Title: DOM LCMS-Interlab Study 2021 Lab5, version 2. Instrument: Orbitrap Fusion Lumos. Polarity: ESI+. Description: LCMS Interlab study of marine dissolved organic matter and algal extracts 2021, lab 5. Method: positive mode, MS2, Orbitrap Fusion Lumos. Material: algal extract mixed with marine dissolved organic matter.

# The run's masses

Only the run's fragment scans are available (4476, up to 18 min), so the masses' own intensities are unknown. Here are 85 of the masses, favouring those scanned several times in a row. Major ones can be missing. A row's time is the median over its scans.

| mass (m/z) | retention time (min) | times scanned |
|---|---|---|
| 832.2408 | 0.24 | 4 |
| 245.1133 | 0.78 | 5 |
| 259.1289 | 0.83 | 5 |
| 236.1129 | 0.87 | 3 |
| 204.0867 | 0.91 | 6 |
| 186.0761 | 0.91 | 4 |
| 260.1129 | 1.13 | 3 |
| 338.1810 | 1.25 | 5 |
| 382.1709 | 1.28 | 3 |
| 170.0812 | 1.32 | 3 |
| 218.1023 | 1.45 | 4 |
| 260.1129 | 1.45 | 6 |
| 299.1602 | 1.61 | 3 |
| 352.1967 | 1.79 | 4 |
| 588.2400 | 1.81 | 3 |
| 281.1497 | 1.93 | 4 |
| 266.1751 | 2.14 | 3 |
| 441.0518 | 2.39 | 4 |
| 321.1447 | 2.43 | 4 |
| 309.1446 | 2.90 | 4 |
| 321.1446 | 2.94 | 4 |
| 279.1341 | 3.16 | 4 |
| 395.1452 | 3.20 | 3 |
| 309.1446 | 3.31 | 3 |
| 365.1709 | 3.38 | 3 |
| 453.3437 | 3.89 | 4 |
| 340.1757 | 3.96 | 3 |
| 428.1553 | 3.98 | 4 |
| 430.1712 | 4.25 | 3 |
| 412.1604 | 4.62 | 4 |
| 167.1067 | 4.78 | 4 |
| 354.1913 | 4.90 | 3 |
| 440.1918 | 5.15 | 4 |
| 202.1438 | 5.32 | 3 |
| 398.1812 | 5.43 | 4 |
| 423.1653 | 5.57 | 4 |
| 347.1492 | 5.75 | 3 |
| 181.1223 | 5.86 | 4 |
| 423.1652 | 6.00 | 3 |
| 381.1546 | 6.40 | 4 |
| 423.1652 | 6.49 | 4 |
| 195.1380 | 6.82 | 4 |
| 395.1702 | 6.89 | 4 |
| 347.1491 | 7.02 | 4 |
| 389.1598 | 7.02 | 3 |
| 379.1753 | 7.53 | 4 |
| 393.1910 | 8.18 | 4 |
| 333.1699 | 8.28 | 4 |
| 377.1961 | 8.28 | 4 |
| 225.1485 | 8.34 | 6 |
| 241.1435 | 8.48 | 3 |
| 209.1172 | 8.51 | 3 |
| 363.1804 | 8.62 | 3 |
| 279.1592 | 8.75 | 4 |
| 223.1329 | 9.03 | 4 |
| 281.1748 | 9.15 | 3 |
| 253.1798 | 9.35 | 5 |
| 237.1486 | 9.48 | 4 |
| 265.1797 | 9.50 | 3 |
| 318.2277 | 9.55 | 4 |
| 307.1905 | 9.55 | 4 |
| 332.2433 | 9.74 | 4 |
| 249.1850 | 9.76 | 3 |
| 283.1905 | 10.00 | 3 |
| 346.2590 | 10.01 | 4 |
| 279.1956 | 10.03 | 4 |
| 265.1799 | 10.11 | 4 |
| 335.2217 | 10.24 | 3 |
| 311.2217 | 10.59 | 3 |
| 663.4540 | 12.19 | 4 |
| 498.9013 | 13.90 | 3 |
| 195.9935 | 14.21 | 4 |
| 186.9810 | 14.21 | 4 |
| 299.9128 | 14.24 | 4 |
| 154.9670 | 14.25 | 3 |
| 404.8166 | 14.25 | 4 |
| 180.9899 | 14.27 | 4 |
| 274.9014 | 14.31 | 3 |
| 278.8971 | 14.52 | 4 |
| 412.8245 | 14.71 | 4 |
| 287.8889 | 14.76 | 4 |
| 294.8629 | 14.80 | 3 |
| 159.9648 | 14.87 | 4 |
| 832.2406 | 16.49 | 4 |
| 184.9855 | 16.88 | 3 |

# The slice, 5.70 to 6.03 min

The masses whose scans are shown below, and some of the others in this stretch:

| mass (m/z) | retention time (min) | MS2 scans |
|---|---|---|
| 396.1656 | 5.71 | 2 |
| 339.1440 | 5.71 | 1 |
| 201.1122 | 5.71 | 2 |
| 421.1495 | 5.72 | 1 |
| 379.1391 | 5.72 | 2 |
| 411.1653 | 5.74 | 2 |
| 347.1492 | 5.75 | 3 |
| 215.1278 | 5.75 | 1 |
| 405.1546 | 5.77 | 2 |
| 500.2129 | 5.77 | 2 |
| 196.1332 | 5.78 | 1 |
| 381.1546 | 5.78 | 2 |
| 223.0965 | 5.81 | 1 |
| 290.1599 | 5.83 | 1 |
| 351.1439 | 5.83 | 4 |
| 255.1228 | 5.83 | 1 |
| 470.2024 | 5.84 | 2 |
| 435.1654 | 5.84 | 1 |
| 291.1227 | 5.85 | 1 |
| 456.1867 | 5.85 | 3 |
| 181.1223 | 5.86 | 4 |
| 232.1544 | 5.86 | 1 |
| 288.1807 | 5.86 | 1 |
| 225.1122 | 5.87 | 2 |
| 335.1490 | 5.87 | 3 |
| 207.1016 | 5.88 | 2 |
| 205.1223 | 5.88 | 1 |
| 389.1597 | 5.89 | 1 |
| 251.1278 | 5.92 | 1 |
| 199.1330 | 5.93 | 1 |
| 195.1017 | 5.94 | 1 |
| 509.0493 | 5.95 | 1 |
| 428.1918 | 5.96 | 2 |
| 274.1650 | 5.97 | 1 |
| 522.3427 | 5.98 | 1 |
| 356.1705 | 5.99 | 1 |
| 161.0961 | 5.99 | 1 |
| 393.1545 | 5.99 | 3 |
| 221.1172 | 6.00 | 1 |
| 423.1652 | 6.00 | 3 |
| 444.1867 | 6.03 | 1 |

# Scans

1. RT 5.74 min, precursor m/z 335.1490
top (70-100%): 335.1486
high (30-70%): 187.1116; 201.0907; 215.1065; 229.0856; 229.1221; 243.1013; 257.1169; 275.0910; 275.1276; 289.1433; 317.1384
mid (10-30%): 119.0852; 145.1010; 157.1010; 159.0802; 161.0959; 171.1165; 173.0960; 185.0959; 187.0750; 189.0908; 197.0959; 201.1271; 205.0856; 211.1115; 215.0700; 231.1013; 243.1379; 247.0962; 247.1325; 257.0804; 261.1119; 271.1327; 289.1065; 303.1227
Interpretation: The ion is C18H23O6+. (p = 1.00).
Annotated peaks: m/z 119.0852 C9H11+ | m/z 145.1010 C11H13+ | m/z 157.1010 C12H13+ | m/z 159.0802 C11H11O+ | m/z 161.0959 C11H13O+ | m/z 171.1165 C13H15+ | m/z 173.0960 C12H13O+ | m/z 185.0959 C13H13O+ | m/z 187.0750 C12H11O2+ | m/z 187.1116 C13H15O+ | m/z 189.0908 C12H13O2+ | m/z 197.0959 C14H13O+ | m/z 201.0907 C13H13O2+ | m/z 201.1271 C14H17O+ | m/z 205.0856 C12H13O3+ | m/z 211.1115 C15H15O+ | m/z 215.0700 C13H11O3+ | m/z 215.1065 C14H15O2+ | m/z 229.0856 C14H13O3+ | m/z 229.1221 C15H17O2+ | m/z 231.1013 C14H15O3+ | m/z 243.1013 C15H15O3+ | m/z 243.1379 C16H19O2+ | m/z 247.0962 C14H15O4+ | m/z 247.1325 C15H19O3+ | m/z 257.0804 C15H13O4+ | m/z 257.1169 C16H17O3+ | m/z 261.1119 C15H17O4+ | m/z 271.1327 C17H19O3+ | m/z 275.0910 C15H15O5+ | m/z 275.1276 C16H19O4+ | m/z 289.1065 C16H17O5+ | m/z 289.1433 C17H21O4+ | m/z 303.1227 C17H19O5+ | m/z 317.1384 C18H21O5+ | m/z 335.1486 precursor

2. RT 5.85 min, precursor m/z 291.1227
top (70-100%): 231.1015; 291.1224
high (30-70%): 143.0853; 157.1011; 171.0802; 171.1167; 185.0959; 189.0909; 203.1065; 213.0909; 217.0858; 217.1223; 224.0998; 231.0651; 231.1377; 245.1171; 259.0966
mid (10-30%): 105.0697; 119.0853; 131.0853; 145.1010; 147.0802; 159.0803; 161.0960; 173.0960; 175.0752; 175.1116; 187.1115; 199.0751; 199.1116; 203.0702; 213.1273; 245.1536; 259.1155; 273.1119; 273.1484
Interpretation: Likely formula C16H18O5 ([M+H]+, ion C16H19O5+). (p = 0.85).
Annotated peaks: m/z 105.0697 C8H9+ | m/z 119.0853 C9H11+ | m/z 131.0853 C10H11+ | m/z 143.0853 C11H11+ | m/z 145.1010 C11H13+ | m/z 147.0802 C10H11O+ | m/z 157.1011 C12H13+ | m/z 159.0803 C11H11O+ | m/z 161.0960 C11H13O+ | m/z 171.0802 C12H11O+ | m/z 171.1167 C13H15+ | m/z 173.0960 C12H13O+ | m/z 175.0752 C11H11O2+ | m/z 175.1116 C12H15O+ | m/z 185.0959 C13H13O+ | m/z 187.1115 C13H15O+ | m/z 189.0909 C12H13O2+ | m/z 199.0751 C13H11O2+ | m/z 199.1116 C14H15O+ | m/z 203.0702 C12H11O3+ | m/z 203.1065 C13H15O2+ | m/z 213.0909 C14H13O2+ | m/z 213.1273 C15H17O+ | m/z 217.0858 C13H13O3+ | m/z 217.1223 C14H17O2+ | m/z 231.0651 C13H11O4+ | m/z 231.1015 C14H15O3+ | m/z 245.1171 C15H17O3+ | m/z 259.0966 C15H15O4+ | m/z 273.1119 C16H17O4+ | m/z 291.1224 precursor

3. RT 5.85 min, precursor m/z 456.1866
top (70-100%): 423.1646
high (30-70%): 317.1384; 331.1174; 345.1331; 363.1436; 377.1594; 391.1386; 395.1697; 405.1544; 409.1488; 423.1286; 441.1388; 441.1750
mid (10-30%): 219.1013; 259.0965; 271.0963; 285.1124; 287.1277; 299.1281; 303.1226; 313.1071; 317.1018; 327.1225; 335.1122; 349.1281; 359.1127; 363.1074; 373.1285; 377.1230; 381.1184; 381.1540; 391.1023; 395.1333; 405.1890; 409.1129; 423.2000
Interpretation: Tentative composition C21H30NO10+. (p = 0.52).
Annotated peaks: m/z 219.1013 C13H15O3+ | m/z 259.0965 C15H15O4+ | m/z 287.1277 C17H19O4+ | m/z 299.1281 C18H19O4+ | m/z 303.1226 C17H19O5+ | m/z 313.1071 C18H17O5+ | m/z 317.1384 C18H21O5+ | m/z 327.1225 C19H19O5+ | m/z 331.1174 C18H19O6+ | m/z 335.1122 C17H19O7+ | m/z 345.1331 C19H21O6+ | m/z 349.1281 C18H21O7+ | m/z 359.1127 C19H19O7+ | m/z 363.1074 C18H19O8+ | m/z 363.1436 C19H23O7+ | m/z 373.1285 C20H21O7+ | m/z 377.1230 C19H21O8+ | m/z 377.1594 C20H25O7+ | m/z 381.1184 C18H21O9+ | m/z 381.1540 C19H25O8+ | m/z 391.1386 C20H23O8+ | m/z 395.1333 C19H23O9+ | m/z 395.1697 C20H27O8+ | m/z 409.1488 C20H25O9+

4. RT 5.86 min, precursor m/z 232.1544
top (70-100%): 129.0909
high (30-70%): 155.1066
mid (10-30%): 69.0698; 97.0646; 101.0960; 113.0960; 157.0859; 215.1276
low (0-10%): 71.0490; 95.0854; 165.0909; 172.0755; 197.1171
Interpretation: The ion is C11H22NO4+. (p = 1.00).
Annotated peaks: m/z 69.0698 C5H9+ | m/z 95.0854 C7H11+ | m/z 97.0646 C6H9O+ | m/z 101.0960 C6H13O+ | m/z 113.0960 C7H13O+ | m/z 129.0909 C7H13O2+ | m/z 155.1066 C9H15O2+ | m/z 157.0859 C8H13O3+ | m/z 215.1276 C11H19O4+

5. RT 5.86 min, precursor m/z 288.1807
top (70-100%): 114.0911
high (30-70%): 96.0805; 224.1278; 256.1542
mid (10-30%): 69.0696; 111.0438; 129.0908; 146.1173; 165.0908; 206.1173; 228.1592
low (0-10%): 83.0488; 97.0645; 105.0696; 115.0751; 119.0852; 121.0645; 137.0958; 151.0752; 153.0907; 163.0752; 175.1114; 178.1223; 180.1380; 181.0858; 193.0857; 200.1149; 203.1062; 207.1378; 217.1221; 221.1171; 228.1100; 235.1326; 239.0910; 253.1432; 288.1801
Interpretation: Likely formula C14H25NO5 ([M+H]+, ion C14H26NO5+). (p = 0.96). Class: Fatty Acyls.
Annotated peaks: m/z 69.0696 C5H9+ | m/z 83.0488 C5H7O+ | m/z 96.0805 C6H10N+ | m/z 97.0645 C6H9O+ | m/z 111.0438 C6H7O2+ | m/z 114.0911 C6H12NO+ | m/z 115.0751 C6H11O2+ | m/z 129.0908 C7H13O2+ | m/z 137.0958 C9H13O+ | m/z 146.1173 C7H16NO2+ | m/z 151.0752 C9H11O2+ | m/z 153.0907 C9H13O2+ | m/z 178.1223 C11H16NO+ | m/z 193.0857 C11H13O3+ | m/z 203.1062 C13H15O2+ | m/z 206.1173 C12H16NO2+ | m/z 207.1378 C13H19O2+ | m/z 217.1221 C14H17O2+ | m/z 221.1171 C13H17O3+ | m/z 224.1278 C12H18NO3+ | m/z 228.1592 C12H22NO3+ | m/z 235.1326 C14H19O3+ | m/z 253.1432 C14H21O4+ | m/z 256.1542 C13H22NO4+ | m/z 288.1801 precursor
Ranked candidates for C14H25NO5 [M+H]+: COC(=O)CCCCCNC(=O)CCCCCC(=O)O (in silico), p=0.10 | COC(=O)CCCCCNC(=O)CCCCC(=O)OC (in silico), p=0.05 | other, p=0.85

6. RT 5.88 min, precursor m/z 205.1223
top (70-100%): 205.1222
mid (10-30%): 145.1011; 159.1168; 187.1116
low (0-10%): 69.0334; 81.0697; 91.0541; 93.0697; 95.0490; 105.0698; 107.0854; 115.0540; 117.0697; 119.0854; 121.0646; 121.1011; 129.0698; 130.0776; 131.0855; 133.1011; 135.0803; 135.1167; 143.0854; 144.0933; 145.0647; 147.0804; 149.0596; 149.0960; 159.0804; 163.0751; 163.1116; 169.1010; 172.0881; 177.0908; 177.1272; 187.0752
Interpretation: The ion is C13H17O2+. (p = 1.00).
Annotated peaks: m/z 69.0334 C4H5O+ | m/z 81.0697 C6H9+ | m/z 91.0541 C7H7+ | m/z 93.0697 C7H9+ | m/z 95.0490 C6H7O+ | m/z 105.0698 C8H9+ | m/z 107.0854 C8H11+ | m/z 115.0540 C9H7+ | m/z 117.0697 C9H9+ | m/z 119.0854 C9H11+ | m/z 121.0646 C8H9O+ | m/z 121.1011 C9H13+ | m/z 129.0698 C10H9+ | m/z 131.0855 C10H11+ | m/z 133.1011 C10H13+ | m/z 135.0803 C9H11O+ | m/z 135.1167 C10H15+ | m/z 143.0854 C11H11+ | m/z 144.0933 C11H12+• | m/z 145.0647 C10H9O+ | m/z 145.1011 C11H13+ | m/z 147.0804 C10H11O+ | m/z 149.0596 C9H9O2+ | m/z 149.0960 C10H13O+ | m/z 159.0804 C11H11O+ | m/z 159.1168 C12H15+ | m/z 163.0751 C10H11O2+ | m/z 163.1116 C11H15O+ | m/z 169.1010 C13H13+ | m/z 172.0881 C12H12O+• | m/z 177.0908 C11H13O2+ | m/z 177.1272 C12H17O+ | m/z 187.1116 C13H15O+ | m/z 205.1222 precursor

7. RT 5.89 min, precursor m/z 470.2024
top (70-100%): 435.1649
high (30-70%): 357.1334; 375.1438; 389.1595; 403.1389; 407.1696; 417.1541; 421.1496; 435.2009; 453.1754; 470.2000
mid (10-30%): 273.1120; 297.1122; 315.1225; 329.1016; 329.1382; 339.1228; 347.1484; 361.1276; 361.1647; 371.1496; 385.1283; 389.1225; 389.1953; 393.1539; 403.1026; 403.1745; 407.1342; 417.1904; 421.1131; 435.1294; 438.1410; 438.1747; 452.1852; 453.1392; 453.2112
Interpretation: Likely formula C22H28O10 ([M+NH4]+, ion C22H32NO10+). (p = 0.98).
Annotated peaks: m/z 273.1120 C16H17O4+ | m/z 329.1382 C19H21O5+ | m/z 339.1228 C20H19O5+ | m/z 347.1484 C19H23O6+ | m/z 357.1334 C20H21O6+ | m/z 361.1276 C19H21O7+ | m/z 361.1647 C20H25O6+ | m/z 375.1438 C20H23O7+ | m/z 385.1283 C21H21O7+ | m/z 389.1225 C20H21O8+ | m/z 389.1595 C21H25O7+ | m/z 393.1539 C20H25O8+ | m/z 403.1389 C21H23O8+ | m/z 407.1342 C20H23O9+ | m/z 407.1696 C21H27O8+ | m/z 417.1541 C22H25O8+ | m/z 421.1496 C21H25O9+ | m/z 435.1649 C22H27O9+ | m/z 438.1747 C21H28NO9+ | m/z 453.1754 C22H29O10+ | m/z 470.2000 precursor

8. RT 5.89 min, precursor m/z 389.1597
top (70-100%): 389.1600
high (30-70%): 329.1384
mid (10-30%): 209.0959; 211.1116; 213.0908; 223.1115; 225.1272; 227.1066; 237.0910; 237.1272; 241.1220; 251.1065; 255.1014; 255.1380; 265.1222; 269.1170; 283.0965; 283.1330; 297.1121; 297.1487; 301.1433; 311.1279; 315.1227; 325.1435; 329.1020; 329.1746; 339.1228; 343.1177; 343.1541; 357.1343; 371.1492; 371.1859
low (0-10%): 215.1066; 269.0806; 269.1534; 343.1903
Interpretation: The ion is C21H25O7+. (p = 0.99).
Annotated peaks: m/z 209.0959 C15H13O+ | m/z 211.1116 C15H15O+ | m/z 213.0908 C14H13O2+ | m/z 215.1066 C14H15O2+ | m/z 223.1115 C16H15O+ | m/z 225.1272 C16H17O+ | m/z 227.1066 C15H15O2+ | m/z 237.0910 C16H13O2+ | m/z 237.1272 C17H17O+ | m/z 241.1220 C16H17O2+ | m/z 251.1065 C17H15O2+ | m/z 255.1014 C16H15O3+ | m/z 255.1380 C17H19O2+ | m/z 265.1222 C18H17O2+ | m/z 269.0806 C16H13O4+ | m/z 269.1170 C17H17O3+ | m/z 269.1534 C18H21O2+ | m/z 283.0965 C17H15O4+ | m/z 283.1330 C18H19O3+ | m/z 297.1121 C18H17O4+ | m/z 297.1487 C19H21O3+ | m/z 301.1433 C18H21O4+ | m/z 311.1279 C19H19O4+ | m/z 315.1227 C18H19O5+ | m/z 325.1435 C20H21O4+ | m/z 329.1020 C18H17O6+ | m/z 329.1384 C19H21O5+ | m/z 339.1228 C20H19O5+ | m/z 343.1177 C19H19O6+ | m/z 343.1541 C20H23O5+ | m/z 371.1492 C21H23O6+ | m/z 389.1600 precursor

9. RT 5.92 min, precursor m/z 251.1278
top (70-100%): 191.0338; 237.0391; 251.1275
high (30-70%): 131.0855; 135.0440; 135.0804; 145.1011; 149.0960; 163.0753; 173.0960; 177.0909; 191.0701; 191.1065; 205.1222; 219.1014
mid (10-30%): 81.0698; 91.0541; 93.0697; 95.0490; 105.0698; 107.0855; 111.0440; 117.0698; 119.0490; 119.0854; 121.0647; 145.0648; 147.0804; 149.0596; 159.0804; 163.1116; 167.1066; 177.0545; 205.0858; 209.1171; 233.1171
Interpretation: The ion is C14H19O4+. (p = 1.00).
Annotated peaks: m/z 81.0698 C6H9+ | m/z 91.0541 C7H7+ | m/z 93.0697 C7H9+ | m/z 95.0490 C6H7O+ | m/z 105.0698 C8H9+ | m/z 107.0855 C8H11+ | m/z 111.0440 C6H7O2+ | m/z 117.0698 C9H9+ | m/z 119.0490 C8H7O+ | m/z 119.0854 C9H11+ | m/z 121.0647 C8H9O+ | m/z 131.0855 C10H11+ | m/z 135.0440 C8H7O2+ | m/z 135.0804 C9H11O+ | m/z 145.0648 C10H9O+ | m/z 145.1011 C11H13+ | m/z 147.0804 C10H11O+ | m/z 149.0596 C9H9O2+ | m/z 149.0960 C10H13O+ | m/z 159.0804 C11H11O+ | m/z 163.0753 C10H11O2+ | m/z 163.1116 C11H15O+ | m/z 167.1066 C10H15O2+ | m/z 173.0960 C12H13O+ | m/z 177.0545 C10H9O3+ | m/z 177.0909 C11H13O2+ | m/z 191.0701 C11H11O3+ | m/z 191.1065 C12H15O2+ | m/z 205.0858 C12H13O3+ | m/z 205.1222 C13H17O2+ | m/z 209.1171 C12H17O3+ | m/z 219.1014 C13H15O3+ | m/z 233.1171 C14H17O3+ | m/z 251.1275 precursor

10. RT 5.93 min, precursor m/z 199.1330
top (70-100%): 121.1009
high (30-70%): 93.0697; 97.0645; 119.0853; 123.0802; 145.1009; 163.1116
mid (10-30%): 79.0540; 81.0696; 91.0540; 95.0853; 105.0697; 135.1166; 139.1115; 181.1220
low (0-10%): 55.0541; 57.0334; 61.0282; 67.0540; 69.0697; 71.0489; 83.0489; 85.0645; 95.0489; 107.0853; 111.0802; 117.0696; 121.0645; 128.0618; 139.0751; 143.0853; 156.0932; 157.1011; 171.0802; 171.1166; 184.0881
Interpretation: Likely formula C11H18O3 ([M+H]+, ion C11H19O3+). (p = 0.88).
Annotated peaks: m/z 55.0541 C4H7+ | m/z 61.0282 C2H5O2+ | m/z 67.0540 C5H7+ | m/z 69.0697 C5H9+ | m/z 71.0489 C4H7O+ | m/z 79.0540 C6H7+ | m/z 81.0696 C6H9+ | m/z 83.0489 C5H7O+ | m/z 91.0540 C7H7+ | m/z 93.0697 C7H9+ | m/z 95.0489 C6H7O+ | m/z 95.0853 C7H11+ | m/z 97.0645 C6H9O+ | m/z 105.0697 C8H9+ | m/z 107.0853 C8H11+ | m/z 119.0853 C9H11+ | m/z 121.0645 C8H9O+ | m/z 121.1009 C9H13+ | m/z 123.0802 C8H11O+ | m/z 135.1166 C10H15+ | m/z 139.1115 C9H15O+ | m/z 145.1009 C11H13+ | m/z 163.1116 C11H15O+ | m/z 181.1220 C11H17O2+

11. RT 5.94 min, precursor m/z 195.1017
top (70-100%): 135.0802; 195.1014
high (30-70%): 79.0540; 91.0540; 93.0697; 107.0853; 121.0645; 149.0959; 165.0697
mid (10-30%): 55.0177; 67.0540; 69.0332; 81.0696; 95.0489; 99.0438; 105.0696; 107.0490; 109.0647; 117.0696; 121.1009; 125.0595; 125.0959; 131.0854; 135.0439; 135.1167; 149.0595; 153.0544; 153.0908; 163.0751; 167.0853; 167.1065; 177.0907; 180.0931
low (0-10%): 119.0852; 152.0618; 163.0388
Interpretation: The ion is C11H15O3+. (p = 1.00).
Annotated peaks: m/z 55.0177 C3H3O+ | m/z 67.0540 C5H7+ | m/z 69.0332 C4H5O+ | m/z 79.0540 C6H7+ | m/z 81.0696 C6H9+ | m/z 91.0540 C7H7+ | m/z 93.0697 C7H9+ | m/z 95.0489 C6H7O+ | m/z 99.0438 C5H7O2+ | m/z 105.0696 C8H9+ | m/z 107.0490 C7H7O+ | m/z 107.0853 C8H11+ | m/z 109.0647 C7H9O+ | m/z 117.0696 C9H9+ | m/z 119.0852 C9H11+ | m/z 121.0645 C8H9O+ | m/z 121.1009 C9H13+ | m/z 125.0595 C7H9O2+ | m/z 125.0959 C8H13O+ | m/z 131.0854 C10H11+ | m/z 135.0439 C8H7O2+ | m/z 135.0802 C9H11O+ | m/z 149.0595 C9H9O2+ | m/z 149.0959 C10H13O+ | m/z 153.0544 C8H9O3+ | m/z 153.0908 C9H13O2+ | m/z 163.0751 C10H11O2+ | m/z 167.1065 C10H15O2+ | m/z 177.0907 C11H13O2+ | m/z 195.1014 precursor

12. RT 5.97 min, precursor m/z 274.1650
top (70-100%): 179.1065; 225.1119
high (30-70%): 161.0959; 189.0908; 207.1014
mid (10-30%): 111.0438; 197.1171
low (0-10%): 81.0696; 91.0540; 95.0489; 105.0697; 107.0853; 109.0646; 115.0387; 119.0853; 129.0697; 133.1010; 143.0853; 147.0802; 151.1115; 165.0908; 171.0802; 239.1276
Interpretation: The ion is C13H24NO5+. (p = 1.00).
Annotated peaks: m/z 111.0438 C6H7O2+ | m/z 119.0853 C9H11+ | m/z 133.1010 C10H13+ | m/z 147.0802 C10H11O+ | m/z 151.1115 C10H15O+ | m/z 161.0959 C11H13O+ | m/z 171.0802 C12H11O+ | m/z 179.1065 C11H15O2+ | m/z 189.0908 C12H13O2+ | m/z 197.1171 C11H17O3+ | m/z 207.1014 C12H15O3+ | m/z 225.1119 C12H17O4+

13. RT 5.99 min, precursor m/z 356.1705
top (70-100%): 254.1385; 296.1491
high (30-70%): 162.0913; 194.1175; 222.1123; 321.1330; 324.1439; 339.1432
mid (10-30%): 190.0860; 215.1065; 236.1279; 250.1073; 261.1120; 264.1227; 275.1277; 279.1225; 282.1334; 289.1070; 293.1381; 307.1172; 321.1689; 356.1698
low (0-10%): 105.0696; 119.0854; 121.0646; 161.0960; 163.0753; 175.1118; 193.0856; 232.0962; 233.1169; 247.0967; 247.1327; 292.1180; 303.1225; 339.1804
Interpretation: The ion is C17H26NO7+. (p = 1.00).
Annotated peaks: m/z 105.0696 C8H9+ | m/z 119.0854 C9H11+ | m/z 121.0646 C8H9O+ | m/z 161.0960 C11H13O+ | m/z 162.0913 C10H12NO+ | m/z 163.0753 C10H11O2+ | m/z 175.1118 C12H15O+ | m/z 190.0860 C11H12NO2+ | m/z 193.0856 C11H13O3+ | m/z 194.1175 C11H16NO2+ | m/z 215.1065 C14H15O2+ | m/z 222.1123 C12H16NO3+ | m/z 233.1169 C14H17O3+ | m/z 236.1279 C13H18NO3+ | m/z 247.0967 C14H15O4+ | m/z 247.1327 C15H19O3+ | m/z 250.1073 C13H16NO4+ | m/z 254.1385 C13H20NO4+ | m/z 261.1120 C15H17O4+ | m/z 264.1227 C14H18NO4+ | m/z 275.1277 C16H19O4+ | m/z 279.1225 C15H19O5+ | m/z 282.1334 C14H20NO5+ | m/z 289.1070 C16H17O5+ | m/z 292.1180 C15H18NO5+ | m/z 293.1381 C16H21O5+ | m/z 296.1491 C15H22NO5+ | m/z 303.1225 C17H19O5+ | m/z 307.1172 C16H19O6+ | m/z 321.1330 C17H21O6+ | m/z 324.1439 C16H22NO6+ | m/z 339.1432 C17H23O7+ | m/z 356.1698 precursor

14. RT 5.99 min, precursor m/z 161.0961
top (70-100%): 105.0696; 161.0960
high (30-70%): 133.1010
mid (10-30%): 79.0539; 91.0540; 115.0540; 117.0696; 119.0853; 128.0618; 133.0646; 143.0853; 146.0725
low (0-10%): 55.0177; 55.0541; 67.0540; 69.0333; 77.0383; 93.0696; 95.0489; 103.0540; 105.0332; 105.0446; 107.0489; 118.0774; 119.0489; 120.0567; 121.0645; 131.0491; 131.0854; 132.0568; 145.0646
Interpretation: The ion is C11H13O+. (p = 1.00).
Annotated peaks: m/z 55.0177 C3H3O+ | m/z 55.0541 C4H7+ | m/z 67.0540 C5H7+ | m/z 79.0539 C6H7+ | m/z 91.0540 C7H7+ | m/z 93.0696 C7H9+ | m/z 95.0489 C6H7O+ | m/z 103.0540 C8H7+ | m/z 105.0696 C8H9+ | m/z 107.0489 C7H7O+ | m/z 115.0540 C9H7+ | m/z 117.0696 C9H9+ | m/z 119.0853 C9H11+ | m/z 121.0645 C8H9O+ | m/z 128.0618 C10H8+• | m/z 131.0854 C10H11+ | m/z 133.0646 C9H9O+ | m/z 133.1010 C10H13+ | m/z 143.0853 C11H11+ | m/z 146.0725 C10H10O+• | m/z 161.0960 precursor

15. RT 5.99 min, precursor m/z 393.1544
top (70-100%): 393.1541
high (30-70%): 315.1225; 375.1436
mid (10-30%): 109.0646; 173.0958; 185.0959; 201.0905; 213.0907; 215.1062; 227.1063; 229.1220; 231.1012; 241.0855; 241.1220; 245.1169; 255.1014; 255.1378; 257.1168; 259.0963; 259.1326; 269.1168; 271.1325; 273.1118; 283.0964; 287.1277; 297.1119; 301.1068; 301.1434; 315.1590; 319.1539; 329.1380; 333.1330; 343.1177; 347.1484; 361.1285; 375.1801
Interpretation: The ion is C20H25O8+. (p = 1.00).
Annotated peaks: m/z 109.0646 C7H9O+ | m/z 173.0958 C12H13O+ | m/z 185.0959 C13H13O+ | m/z 201.0905 C13H13O2+ | m/z 213.0907 C14H13O2+ | m/z 215.1062 C14H15O2+ | m/z 227.1063 C15H15O2+ | m/z 229.1220 C15H17O2+ | m/z 231.1012 C14H15O3+ | m/z 241.0855 C15H13O3+ | m/z 241.1220 C16H17O2+ | m/z 245.1169 C15H17O3+ | m/z 255.1014 C16H15O3+ | m/z 255.1378 C17H19O2+ | m/z 257.1168 C16H17O3+ | m/z 259.0963 C15H15O4+ | m/z 259.1326 C16H19O3+ | m/z 269.1168 C17H17O3+ | m/z 271.1325 C17H19O3+ | m/z 273.1118 C16H17O4+ | m/z 283.0964 C17H15O4+ | m/z 287.1277 C17H19O4+ | m/z 297.1119 C18H17O4+ | m/z 301.1068 C17H17O5+ | m/z 301.1434 C18H21O4+ | m/z 315.1225 C18H19O5+ | m/z 315.1590 C19H23O4+ | m/z 319.1539 C18H23O5+ | m/z 329.1380 C19H21O5+ | m/z 333.1330 C18H21O6+ | m/z 343.1177 C19H19O6+ | m/z 347.1484 C19H23O6+ | m/z 361.1285 C19H21O7+ | m/z 375.1436 C20H23O7+ | m/z 393.1541 precursor

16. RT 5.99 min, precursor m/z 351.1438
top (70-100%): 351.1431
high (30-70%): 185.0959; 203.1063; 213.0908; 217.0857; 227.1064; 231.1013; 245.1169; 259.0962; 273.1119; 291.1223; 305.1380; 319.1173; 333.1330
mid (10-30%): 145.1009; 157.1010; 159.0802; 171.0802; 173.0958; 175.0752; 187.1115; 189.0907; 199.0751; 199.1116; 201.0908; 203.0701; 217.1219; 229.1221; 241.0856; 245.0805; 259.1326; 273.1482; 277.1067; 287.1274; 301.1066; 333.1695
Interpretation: The ion is C18H23O7+. (p = 1.00).
Annotated peaks: m/z 145.1009 C11H13+ | m/z 157.1010 C12H13+ | m/z 159.0802 C11H11O+ | m/z 171.0802 C12H11O+ | m/z 173.0958 C12H13O+ | m/z 175.0752 C11H11O2+ | m/z 185.0959 C13H13O+ | m/z 187.1115 C13H15O+ | m/z 189.0907 C12H13O2+ | m/z 199.0751 C13H11O2+ | m/z 199.1116 C14H15O+ | m/z 201.0908 C13H13O2+ | m/z 203.0701 C12H11O3+ | m/z 203.1063 C13H15O2+ | m/z 213.0908 C14H13O2+ | m/z 217.0857 C13H13O3+ | m/z 217.1219 C14H17O2+ | m/z 227.1064 C15H15O2+ | m/z 229.1221 C15H17O2+ | m/z 231.1013 C14H15O3+ | m/z 241.0856 C15H13O3+ | m/z 245.0805 C14H13O4+ | m/z 245.1169 C15H17O3+ | m/z 259.0962 C15H15O4+ | m/z 259.1326 C16H19O3+ | m/z 273.1119 C16H17O4+ | m/z 273.1482 C17H21O3+ | m/z 277.1067 C15H17O5+ | m/z 287.1274 C17H19O4+ | m/z 291.1223 C16H19O5+ | m/z 301.1066 C17H17O5+ | m/z 305.1380 C17H21O5+ | m/z 319.1173 C17H19O6+ | m/z 333.1330 C18H21O6+ | m/z 351.1431 precursor

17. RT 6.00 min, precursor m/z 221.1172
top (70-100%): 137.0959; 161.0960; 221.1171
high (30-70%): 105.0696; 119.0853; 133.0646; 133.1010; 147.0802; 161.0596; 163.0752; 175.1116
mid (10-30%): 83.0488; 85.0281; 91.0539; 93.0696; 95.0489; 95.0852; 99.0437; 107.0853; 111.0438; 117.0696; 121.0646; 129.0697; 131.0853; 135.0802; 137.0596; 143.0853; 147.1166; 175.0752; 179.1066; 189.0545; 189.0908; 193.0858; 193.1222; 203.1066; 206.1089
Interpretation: The ion is C13H17O3+. (p = 1.00).
Annotated peaks: m/z 83.0488 C5H7O+ | m/z 85.0281 C4H5O2+ | m/z 91.0539 C7H7+ | m/z 93.0696 C7H9+ | m/z 95.0489 C6H7O+ | m/z 95.0852 C7H11+ | m/z 99.0437 C5H7O2+ | m/z 105.0696 C8H9+ | m/z 107.0853 C8H11+ | m/z 111.0438 C6H7O2+ | m/z 117.0696 C9H9+ | m/z 119.0853 C9H11+ | m/z 121.0646 C8H9O+ | m/z 129.0697 C10H9+ | m/z 131.0853 C10H11+ | m/z 133.0646 C9H9O+ | m/z 133.1010 C10H13+ | m/z 135.0802 C9H11O+ | m/z 137.0596 C8H9O2+ | m/z 137.0959 C9H13O+ | m/z 143.0853 C11H11+ | m/z 147.0802 C10H11O+ | m/z 147.1166 C11H15+ | m/z 161.0596 C10H9O2+ | m/z 161.0960 C11H13O+ | m/z 163.0752 C10H11O2+ | m/z 175.0752 C11H11O2+ | m/z 175.1116 C12H15O+ | m/z 179.1066 C11H15O2+ | m/z 189.0908 C12H13O2+ | m/z 193.0858 C11H13O3+ | m/z 193.1222 C12H17O2+ | m/z 203.1066 C13H15O2+ | m/z 221.1171 precursor
Ranked candidates for C13H16O3 [M+H]+: CC(=O)C=CC12OC1(C)C=CC(=O)C2(C)C, p=0.34 | other, p=0.66

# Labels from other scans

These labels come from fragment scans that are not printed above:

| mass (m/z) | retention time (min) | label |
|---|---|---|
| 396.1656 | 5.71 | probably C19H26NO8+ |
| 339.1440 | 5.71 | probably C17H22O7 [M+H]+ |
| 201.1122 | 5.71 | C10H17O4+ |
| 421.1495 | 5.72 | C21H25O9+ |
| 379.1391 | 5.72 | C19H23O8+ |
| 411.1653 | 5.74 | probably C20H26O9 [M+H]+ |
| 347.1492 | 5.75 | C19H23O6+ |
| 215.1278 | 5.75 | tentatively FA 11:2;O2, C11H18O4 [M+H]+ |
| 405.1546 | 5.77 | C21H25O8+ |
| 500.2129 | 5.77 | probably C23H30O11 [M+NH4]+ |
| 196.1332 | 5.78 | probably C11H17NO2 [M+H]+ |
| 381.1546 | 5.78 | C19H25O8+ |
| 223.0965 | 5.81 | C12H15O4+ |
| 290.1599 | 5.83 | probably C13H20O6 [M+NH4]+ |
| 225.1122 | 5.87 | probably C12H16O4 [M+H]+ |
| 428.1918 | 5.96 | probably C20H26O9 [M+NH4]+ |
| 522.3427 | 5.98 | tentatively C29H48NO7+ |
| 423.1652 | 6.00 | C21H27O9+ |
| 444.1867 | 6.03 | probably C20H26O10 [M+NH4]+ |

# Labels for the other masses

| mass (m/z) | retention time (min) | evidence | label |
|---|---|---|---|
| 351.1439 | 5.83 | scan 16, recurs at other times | C18H23O7+ (perhaps background, or a peak's tail) |
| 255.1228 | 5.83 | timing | probably [M+H-H2O]+ of the molecule that gives 290.1599 (C13H20O6) |
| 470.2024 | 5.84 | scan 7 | probably C22H28O10 [M+NH4]+ |
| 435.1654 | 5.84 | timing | probably [M+H-H2O]+ of the molecule that gives 470.2024 (C22H28O10) |
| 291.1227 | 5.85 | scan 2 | probably C16H18O5 [M+H]+ |
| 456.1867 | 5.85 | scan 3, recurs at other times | tentatively C21H30NO10+ (perhaps background, or a peak's tail) |
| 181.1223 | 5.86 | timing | probably [M+H-H2O]+ of the molecule that gives 199.1330 (C11H18O3) |
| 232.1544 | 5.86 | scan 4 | C11H22NO4+ |
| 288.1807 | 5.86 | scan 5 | probably C14H25NO5 [M+H]+ |
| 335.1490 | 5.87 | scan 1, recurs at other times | C18H23O6+ (perhaps background, or a peak's tail) |
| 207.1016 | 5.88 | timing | probably [M+H-H2O]+ of the molecule that gives 225.1122 (C12H16O4) |
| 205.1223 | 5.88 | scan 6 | C13H17O2+ |
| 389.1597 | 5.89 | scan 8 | C21H25O7+ |
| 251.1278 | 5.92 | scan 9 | C14H19O4+ |
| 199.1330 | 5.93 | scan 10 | probably C11H18O3 [M+H]+ |
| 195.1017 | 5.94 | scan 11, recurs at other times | C11H15O3+ (perhaps background, or a peak's tail) |
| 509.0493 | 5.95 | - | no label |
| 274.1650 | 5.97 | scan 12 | C13H24NO5+ |
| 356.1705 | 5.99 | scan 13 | C17H26NO7+ |
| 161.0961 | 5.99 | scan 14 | C11H13O+ |
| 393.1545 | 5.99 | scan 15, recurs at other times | C20H25O8+ (perhaps background, or a peak's tail) |
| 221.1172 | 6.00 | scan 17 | C13H17O3+ |

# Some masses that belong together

- At 5.83 min, 2 masses probably come from one molecule, C13H20O6: 290.1599 [M+NH4]+ and 255.1228 [M+H-H2O]+.
- At 5.84 min, 2 masses probably come from one molecule, C22H28O10: 470.2024 [M+NH4]+ and 435.1654 [M+H-H2O]+.
- At 5.87 min, 2 masses probably come from one molecule, C12H16O4: 225.1122 [M+H]+ and 207.1016 [M+H-H2O]+.
- At 5.93 min, 2 masses probably come from one molecule, C11H18O3: 199.1330 [M+H]+ and 181.1223 [M+H-H2O]+.